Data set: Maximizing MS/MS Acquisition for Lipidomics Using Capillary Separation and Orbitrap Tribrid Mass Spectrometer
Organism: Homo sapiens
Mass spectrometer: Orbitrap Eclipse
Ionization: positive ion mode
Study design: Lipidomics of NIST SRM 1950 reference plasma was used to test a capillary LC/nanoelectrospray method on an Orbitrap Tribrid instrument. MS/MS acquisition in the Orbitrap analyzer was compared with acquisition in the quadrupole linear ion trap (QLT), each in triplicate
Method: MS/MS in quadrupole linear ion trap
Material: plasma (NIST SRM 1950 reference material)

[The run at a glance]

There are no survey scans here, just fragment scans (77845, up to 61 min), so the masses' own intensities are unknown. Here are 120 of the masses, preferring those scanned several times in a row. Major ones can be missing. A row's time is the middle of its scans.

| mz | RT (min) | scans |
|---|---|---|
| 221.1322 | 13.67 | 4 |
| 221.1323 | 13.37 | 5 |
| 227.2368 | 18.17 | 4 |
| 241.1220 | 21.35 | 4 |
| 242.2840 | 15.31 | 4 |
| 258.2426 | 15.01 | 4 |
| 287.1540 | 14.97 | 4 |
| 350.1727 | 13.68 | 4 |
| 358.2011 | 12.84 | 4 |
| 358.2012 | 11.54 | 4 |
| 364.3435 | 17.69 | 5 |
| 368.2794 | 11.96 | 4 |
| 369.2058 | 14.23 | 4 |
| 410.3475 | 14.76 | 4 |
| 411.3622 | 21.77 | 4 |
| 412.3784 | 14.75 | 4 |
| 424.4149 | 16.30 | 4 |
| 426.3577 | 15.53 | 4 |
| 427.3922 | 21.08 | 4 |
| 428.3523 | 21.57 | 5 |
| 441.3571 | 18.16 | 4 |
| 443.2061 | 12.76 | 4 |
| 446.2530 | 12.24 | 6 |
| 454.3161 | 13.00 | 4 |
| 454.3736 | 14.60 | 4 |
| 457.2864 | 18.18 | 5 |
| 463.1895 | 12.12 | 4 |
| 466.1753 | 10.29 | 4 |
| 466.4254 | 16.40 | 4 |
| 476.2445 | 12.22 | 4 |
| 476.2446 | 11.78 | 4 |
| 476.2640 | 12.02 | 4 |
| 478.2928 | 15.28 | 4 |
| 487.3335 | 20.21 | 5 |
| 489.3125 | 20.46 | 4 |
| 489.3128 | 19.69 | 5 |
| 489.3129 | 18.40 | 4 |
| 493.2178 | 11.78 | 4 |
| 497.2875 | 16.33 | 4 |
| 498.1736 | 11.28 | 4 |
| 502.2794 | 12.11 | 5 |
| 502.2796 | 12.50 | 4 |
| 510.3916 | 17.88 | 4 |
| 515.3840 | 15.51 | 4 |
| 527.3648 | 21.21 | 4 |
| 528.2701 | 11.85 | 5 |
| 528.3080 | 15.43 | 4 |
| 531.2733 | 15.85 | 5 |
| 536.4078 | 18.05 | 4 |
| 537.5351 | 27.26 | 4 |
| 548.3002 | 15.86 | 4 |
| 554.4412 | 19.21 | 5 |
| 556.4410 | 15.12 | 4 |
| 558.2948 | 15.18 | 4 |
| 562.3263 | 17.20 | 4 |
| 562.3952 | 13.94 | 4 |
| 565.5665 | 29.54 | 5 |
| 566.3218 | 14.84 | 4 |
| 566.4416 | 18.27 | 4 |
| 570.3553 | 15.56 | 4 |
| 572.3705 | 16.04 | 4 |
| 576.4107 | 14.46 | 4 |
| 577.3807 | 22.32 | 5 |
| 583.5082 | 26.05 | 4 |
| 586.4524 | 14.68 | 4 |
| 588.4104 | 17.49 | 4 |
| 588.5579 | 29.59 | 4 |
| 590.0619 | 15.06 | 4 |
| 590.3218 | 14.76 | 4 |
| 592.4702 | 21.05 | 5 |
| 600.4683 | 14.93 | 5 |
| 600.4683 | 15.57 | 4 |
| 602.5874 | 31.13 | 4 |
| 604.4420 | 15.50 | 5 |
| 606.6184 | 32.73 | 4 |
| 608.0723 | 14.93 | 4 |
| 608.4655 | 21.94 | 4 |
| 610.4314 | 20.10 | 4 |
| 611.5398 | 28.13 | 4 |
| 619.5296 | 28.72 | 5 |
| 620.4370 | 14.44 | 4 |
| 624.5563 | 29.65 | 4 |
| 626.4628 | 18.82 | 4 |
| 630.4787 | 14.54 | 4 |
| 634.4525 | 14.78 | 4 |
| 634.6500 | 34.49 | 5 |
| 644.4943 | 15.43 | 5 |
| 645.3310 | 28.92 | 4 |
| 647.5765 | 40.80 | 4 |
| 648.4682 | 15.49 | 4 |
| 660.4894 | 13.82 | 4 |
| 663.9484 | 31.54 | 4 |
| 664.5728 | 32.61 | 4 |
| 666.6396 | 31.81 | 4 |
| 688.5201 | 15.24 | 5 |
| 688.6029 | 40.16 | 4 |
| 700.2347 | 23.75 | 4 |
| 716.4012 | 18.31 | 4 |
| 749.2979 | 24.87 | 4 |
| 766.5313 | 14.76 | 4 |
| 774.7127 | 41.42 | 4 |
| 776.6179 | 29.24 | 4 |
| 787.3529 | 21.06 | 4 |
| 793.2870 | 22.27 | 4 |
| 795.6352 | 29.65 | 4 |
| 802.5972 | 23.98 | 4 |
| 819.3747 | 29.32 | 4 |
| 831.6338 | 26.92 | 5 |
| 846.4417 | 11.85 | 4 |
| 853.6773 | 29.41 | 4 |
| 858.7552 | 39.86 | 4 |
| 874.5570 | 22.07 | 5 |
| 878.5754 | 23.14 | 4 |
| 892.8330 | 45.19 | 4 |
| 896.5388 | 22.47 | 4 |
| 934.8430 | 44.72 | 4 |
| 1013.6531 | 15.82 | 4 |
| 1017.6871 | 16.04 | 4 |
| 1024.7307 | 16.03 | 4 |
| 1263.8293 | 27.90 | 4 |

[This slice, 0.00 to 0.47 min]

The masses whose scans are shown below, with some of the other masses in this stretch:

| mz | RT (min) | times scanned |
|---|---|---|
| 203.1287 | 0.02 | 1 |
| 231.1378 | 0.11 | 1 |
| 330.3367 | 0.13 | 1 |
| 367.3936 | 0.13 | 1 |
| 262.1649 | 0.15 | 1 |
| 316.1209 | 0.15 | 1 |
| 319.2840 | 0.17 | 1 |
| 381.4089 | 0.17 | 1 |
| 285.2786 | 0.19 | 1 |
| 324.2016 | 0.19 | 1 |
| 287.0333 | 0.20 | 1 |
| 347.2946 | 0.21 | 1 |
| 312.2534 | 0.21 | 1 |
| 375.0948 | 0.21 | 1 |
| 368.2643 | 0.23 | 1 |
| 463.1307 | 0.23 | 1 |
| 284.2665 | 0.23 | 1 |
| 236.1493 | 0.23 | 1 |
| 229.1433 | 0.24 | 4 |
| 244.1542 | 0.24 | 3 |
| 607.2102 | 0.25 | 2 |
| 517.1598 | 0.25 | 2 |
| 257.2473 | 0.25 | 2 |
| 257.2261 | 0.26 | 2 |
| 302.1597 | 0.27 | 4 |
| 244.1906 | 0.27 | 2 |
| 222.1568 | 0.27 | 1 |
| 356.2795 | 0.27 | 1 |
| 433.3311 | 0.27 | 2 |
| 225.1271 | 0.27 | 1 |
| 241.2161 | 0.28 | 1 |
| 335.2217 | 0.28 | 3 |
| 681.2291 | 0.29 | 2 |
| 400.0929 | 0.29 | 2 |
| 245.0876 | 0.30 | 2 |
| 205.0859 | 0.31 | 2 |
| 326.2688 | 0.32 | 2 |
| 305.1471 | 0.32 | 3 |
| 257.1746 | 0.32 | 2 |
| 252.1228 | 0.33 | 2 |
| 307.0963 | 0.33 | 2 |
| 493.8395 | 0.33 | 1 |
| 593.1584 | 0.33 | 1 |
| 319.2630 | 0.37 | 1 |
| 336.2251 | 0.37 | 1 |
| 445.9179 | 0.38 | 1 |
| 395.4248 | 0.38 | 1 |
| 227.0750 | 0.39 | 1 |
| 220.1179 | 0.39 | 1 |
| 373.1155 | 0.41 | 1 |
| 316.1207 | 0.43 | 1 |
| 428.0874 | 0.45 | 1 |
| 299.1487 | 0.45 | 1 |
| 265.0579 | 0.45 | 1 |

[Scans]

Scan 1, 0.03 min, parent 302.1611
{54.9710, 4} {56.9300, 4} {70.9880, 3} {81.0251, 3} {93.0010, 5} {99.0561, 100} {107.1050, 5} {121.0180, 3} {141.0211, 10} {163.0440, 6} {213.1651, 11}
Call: Best ion formula, uncertain: C14H24NO6+. A better scan would help confirm this. Some main peaks are unassigned, so the spectrum may be mixed.

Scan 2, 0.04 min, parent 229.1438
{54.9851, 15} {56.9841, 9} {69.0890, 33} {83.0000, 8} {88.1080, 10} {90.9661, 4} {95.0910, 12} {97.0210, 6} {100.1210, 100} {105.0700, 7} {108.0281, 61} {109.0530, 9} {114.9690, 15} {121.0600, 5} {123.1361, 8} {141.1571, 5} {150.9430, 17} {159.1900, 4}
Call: Best ion formula, uncertain: C12H21O4+. This ion alone may not settle the call. Some main peaks are unassigned, so the spectrum may be mixed.

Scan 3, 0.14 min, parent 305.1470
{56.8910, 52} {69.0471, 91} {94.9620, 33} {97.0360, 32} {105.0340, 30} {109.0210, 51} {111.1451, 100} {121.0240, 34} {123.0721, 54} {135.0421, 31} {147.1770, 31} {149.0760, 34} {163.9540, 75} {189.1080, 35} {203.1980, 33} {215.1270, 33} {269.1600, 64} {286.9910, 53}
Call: Best ion formula, uncertain: C14H22N2NaO4+. This ion alone may not settle the call. Some main peaks are unassigned, so the spectrum may be mixed.

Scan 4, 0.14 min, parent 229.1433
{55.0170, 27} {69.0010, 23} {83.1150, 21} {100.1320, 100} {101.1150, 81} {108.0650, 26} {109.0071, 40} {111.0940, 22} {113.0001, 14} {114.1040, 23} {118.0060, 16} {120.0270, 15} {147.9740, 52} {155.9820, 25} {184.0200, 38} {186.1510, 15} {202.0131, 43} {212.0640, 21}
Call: Best ion formula, uncertain: C12H21O4+. This ion alone may not settle the call. Some main peaks are unassigned, so the spectrum may be mixed.

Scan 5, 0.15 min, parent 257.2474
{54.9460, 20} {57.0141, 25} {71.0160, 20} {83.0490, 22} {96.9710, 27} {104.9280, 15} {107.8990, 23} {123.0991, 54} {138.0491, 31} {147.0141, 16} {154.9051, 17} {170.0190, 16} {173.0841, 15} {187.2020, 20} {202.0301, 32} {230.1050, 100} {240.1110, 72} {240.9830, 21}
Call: Best ion formula, uncertain: C16H33O2+. Some main peaks are unassigned, so the spectrum may be mixed.

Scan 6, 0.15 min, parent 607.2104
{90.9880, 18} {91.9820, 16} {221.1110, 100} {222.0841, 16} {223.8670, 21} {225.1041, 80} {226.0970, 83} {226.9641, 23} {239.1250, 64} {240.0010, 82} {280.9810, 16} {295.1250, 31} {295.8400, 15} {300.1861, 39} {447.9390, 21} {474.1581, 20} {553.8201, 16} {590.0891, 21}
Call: No confident formula. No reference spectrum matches.

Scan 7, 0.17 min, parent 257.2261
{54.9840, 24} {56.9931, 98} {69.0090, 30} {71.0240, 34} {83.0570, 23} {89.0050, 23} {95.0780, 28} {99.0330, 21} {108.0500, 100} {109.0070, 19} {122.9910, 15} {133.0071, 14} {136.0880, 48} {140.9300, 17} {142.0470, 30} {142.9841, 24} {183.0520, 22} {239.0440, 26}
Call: No confident formula. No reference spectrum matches.

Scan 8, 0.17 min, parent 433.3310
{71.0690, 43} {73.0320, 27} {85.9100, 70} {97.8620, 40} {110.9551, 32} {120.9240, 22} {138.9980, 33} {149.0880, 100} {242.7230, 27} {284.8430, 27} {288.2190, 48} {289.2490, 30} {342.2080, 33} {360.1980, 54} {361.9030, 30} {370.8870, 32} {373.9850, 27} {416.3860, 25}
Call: Best ion formula, uncertain: C27H45O4+. Some main peaks are unassigned, so the spectrum may be mixed.

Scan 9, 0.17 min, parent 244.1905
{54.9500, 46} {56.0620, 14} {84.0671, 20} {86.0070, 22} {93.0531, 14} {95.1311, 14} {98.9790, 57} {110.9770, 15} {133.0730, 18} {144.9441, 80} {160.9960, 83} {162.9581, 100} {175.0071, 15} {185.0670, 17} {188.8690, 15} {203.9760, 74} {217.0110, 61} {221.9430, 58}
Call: Best ion formula, uncertain: C13H26NO3+. Some main peaks are unassigned, so the spectrum may be mixed.

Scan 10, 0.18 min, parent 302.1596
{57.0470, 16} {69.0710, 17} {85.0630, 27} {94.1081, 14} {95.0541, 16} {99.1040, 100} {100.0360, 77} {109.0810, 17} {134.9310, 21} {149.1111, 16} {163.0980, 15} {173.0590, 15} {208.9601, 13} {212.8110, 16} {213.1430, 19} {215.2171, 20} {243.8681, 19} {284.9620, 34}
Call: Best ion formula, uncertain: C14H24NO6+. A better scan would help confirm this. Some main peaks are unassigned, so the spectrum may be mixed.

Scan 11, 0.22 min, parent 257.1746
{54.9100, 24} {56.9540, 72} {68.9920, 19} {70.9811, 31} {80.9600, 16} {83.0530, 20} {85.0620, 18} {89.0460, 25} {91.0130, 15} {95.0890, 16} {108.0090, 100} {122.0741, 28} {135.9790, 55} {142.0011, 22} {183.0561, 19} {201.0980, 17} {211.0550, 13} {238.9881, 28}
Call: No confident formula. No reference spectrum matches.

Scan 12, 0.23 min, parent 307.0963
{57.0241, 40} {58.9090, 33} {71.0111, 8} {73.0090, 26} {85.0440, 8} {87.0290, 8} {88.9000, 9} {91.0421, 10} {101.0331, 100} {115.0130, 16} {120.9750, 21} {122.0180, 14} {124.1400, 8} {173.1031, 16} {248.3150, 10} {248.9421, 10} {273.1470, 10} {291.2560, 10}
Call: No confident formula. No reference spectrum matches.

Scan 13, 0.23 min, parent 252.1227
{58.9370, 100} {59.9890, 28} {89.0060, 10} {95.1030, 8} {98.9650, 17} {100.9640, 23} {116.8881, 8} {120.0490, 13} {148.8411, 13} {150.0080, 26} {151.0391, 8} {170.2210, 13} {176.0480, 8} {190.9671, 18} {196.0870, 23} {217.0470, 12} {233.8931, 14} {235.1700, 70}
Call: Best ion formula, uncertain: C13H18NO4+. A better scan would help confirm this. Some main peaks are unassigned, so the spectrum may be mixed.

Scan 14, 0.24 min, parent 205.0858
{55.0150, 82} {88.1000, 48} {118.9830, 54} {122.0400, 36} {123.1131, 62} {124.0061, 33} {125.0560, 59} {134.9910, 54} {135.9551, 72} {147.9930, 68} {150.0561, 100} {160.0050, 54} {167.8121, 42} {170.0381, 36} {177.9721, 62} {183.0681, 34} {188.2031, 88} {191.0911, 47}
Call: No confident formula. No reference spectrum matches.

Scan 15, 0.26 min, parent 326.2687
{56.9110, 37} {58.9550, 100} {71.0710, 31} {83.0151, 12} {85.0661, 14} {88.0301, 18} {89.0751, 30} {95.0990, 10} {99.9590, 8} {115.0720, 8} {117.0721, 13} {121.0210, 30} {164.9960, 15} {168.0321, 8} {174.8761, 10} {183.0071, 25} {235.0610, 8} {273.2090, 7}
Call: Best ion formula, uncertain: C19H36NO3+. Some main peaks are unassigned, so the spectrum may be mixed.

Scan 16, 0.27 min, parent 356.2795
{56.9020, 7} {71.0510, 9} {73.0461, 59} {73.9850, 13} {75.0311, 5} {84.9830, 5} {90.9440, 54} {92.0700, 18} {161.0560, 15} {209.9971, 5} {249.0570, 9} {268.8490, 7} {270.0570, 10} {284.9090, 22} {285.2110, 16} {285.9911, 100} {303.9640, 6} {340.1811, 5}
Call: Best ion formula, uncertain: C20H38NO4+. Some main peaks are unassigned, so the spectrum may be mixed.

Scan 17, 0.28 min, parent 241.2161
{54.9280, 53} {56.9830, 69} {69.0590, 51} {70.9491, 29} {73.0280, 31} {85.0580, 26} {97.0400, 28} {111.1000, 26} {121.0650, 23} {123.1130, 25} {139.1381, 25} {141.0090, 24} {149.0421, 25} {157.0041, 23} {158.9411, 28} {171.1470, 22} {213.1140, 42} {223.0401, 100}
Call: Best ion formula, uncertain: C15H29O2+. Some main peaks are unassigned, so the spectrum may be mixed.

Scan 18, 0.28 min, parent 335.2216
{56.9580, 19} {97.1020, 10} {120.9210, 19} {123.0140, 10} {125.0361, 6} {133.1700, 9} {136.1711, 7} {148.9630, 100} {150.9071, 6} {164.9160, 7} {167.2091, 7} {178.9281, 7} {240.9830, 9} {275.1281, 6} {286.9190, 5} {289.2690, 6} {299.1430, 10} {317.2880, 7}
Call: Best ion formula, uncertain: C20H31O4+.

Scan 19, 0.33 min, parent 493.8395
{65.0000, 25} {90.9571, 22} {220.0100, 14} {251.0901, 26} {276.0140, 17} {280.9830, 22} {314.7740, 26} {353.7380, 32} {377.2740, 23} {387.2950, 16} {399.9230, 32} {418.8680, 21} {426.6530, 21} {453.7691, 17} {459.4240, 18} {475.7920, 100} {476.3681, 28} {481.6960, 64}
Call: No confident formula. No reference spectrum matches.

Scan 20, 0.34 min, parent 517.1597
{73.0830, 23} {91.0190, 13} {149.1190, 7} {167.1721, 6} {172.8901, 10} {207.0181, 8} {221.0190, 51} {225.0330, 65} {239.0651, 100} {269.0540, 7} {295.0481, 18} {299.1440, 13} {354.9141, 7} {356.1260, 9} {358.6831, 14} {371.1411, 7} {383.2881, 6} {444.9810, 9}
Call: Formula candidates: C20H29N4O10S+ 0.10. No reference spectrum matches.

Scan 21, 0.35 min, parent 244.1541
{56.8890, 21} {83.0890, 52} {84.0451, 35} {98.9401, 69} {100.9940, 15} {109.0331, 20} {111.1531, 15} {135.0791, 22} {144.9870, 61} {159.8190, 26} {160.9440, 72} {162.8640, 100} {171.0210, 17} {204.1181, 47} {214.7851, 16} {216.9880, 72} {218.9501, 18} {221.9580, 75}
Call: The ion is C12H22NO4+. A better scan would help confirm this. Some main peaks are unassigned, so the spectrum may be mixed.

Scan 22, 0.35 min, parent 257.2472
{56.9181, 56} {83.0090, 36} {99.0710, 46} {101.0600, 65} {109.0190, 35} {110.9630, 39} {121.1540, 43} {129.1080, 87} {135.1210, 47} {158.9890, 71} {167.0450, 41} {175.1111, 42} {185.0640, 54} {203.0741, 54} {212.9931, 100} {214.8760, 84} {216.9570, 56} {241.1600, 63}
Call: No confident formula. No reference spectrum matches.

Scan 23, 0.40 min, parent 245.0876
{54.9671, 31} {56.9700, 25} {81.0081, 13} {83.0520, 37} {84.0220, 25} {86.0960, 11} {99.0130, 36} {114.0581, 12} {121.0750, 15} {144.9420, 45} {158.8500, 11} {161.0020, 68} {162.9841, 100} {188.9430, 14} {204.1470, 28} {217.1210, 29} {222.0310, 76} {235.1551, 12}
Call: No confident formula. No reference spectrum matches.

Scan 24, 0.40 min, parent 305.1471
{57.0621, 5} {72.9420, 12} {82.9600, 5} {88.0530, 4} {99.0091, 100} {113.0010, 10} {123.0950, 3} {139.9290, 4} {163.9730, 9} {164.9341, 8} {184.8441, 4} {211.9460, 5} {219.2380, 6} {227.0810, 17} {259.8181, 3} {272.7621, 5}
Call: Best ion formula, uncertain: C14H22N2NaO4+. This ion alone may not settle the call.

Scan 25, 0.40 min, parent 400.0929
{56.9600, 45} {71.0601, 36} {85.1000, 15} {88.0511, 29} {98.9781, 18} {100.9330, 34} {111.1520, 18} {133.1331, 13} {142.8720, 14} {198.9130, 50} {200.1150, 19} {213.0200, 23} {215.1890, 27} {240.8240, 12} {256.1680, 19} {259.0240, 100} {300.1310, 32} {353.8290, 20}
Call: No confident formula. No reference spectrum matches.

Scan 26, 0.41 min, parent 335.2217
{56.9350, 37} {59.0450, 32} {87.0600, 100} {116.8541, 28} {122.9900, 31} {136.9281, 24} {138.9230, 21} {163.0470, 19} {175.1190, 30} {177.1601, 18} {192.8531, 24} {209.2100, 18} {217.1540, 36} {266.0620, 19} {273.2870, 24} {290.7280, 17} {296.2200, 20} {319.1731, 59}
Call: Best ion formula, uncertain: C20H31O4+. Some main peaks are unassigned, so the spectrum may be mixed.

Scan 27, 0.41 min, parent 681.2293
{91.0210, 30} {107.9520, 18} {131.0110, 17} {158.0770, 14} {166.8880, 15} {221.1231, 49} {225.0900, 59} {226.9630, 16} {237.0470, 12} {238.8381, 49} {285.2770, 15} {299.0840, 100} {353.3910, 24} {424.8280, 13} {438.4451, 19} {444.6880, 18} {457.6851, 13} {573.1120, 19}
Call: Formula candidates: C26H41N4O15S+ 0.12. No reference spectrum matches.

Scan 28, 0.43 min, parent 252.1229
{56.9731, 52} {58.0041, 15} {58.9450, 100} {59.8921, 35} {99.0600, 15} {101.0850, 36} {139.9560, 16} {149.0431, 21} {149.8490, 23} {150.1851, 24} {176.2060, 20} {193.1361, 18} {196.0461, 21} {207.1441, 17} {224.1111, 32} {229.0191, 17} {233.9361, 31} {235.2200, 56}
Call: No confident formula. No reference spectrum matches.

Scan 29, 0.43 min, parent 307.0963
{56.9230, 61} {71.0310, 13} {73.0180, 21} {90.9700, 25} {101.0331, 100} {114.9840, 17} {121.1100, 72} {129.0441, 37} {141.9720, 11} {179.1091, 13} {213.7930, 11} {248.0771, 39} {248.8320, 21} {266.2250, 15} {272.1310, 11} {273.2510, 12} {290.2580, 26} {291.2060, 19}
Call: No confident formula. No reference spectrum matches.

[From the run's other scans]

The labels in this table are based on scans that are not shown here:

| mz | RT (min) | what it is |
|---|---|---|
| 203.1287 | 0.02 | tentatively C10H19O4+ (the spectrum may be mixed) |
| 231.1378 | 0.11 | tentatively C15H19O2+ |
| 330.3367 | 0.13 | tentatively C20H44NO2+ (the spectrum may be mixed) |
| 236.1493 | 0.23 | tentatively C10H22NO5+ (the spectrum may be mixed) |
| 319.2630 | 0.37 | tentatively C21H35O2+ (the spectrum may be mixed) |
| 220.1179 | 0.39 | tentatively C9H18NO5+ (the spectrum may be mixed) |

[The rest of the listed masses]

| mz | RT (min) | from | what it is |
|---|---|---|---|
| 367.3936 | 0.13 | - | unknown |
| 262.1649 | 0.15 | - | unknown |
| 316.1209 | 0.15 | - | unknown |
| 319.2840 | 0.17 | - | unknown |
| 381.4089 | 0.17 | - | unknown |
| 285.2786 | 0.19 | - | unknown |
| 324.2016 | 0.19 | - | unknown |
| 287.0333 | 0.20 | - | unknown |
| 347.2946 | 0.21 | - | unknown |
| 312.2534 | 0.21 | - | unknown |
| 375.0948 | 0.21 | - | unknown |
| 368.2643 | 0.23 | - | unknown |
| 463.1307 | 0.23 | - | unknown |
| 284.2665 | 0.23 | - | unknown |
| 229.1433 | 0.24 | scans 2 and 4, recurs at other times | tentatively C12H21O4+ (the spectrum may be mixed) (perhaps background, or a peak's tail) |
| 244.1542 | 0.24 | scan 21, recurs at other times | probably C12H22NO4+ (the spectrum may be mixed) (perhaps background, or a peak's tail) |
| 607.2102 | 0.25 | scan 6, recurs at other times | unknown (perhaps background, or a peak's tail) |
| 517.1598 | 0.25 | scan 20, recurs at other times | unknown (perhaps background, or a peak's tail) |
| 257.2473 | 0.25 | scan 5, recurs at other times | tentatively C16H33O2+ (the spectrum may be mixed) (perhaps background, or a peak's tail) |
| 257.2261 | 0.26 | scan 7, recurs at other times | unknown (perhaps background, or a peak's tail) |
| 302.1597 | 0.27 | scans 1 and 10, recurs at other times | tentatively C14H24NO6+ (the spectrum may be mixed) (perhaps background, or a peak's tail) |
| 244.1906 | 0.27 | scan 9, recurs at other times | tentatively C13H26NO3+ (the spectrum may be mixed) (perhaps background, or a peak's tail) |
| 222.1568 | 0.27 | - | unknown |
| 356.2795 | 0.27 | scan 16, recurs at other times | tentatively C20H38NO4+ (the spectrum may be mixed) (perhaps background, or a peak's tail) |
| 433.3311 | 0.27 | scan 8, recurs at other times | tentatively C27H45O4+ (the spectrum may be mixed) (perhaps background, or a peak's tail) |
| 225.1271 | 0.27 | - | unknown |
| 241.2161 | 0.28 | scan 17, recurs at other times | tentatively C15H29O2+ (the spectrum may be mixed) (perhaps background, or a peak's tail) |
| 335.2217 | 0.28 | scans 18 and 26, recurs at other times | tentatively C20H31O4+ (perhaps background, or a peak's tail) |
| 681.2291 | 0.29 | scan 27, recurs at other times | unknown (perhaps background, or a peak's tail) |
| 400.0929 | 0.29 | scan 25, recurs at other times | unknown (perhaps background, or a peak's tail) |
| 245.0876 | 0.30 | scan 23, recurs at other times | unknown (perhaps background, or a peak's tail) |
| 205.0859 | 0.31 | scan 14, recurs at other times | unknown (perhaps background, or a peak's tail) |
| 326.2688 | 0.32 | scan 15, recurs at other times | tentatively C19H36NO3+ (the spectrum may be mixed) (perhaps background, or a peak's tail) |
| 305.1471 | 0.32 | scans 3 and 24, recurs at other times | tentatively C14H22N2NaO4+ (the spectrum may be mixed) (perhaps background, or a peak's tail) |
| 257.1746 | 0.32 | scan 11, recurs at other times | unknown (perhaps background, or a peak's tail) |
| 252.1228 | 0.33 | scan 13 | tentatively C13H18NO4+ (the spectrum may be mixed) |
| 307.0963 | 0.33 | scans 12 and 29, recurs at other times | unknown (perhaps background, or a peak's tail) |
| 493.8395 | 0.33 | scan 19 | unknown |
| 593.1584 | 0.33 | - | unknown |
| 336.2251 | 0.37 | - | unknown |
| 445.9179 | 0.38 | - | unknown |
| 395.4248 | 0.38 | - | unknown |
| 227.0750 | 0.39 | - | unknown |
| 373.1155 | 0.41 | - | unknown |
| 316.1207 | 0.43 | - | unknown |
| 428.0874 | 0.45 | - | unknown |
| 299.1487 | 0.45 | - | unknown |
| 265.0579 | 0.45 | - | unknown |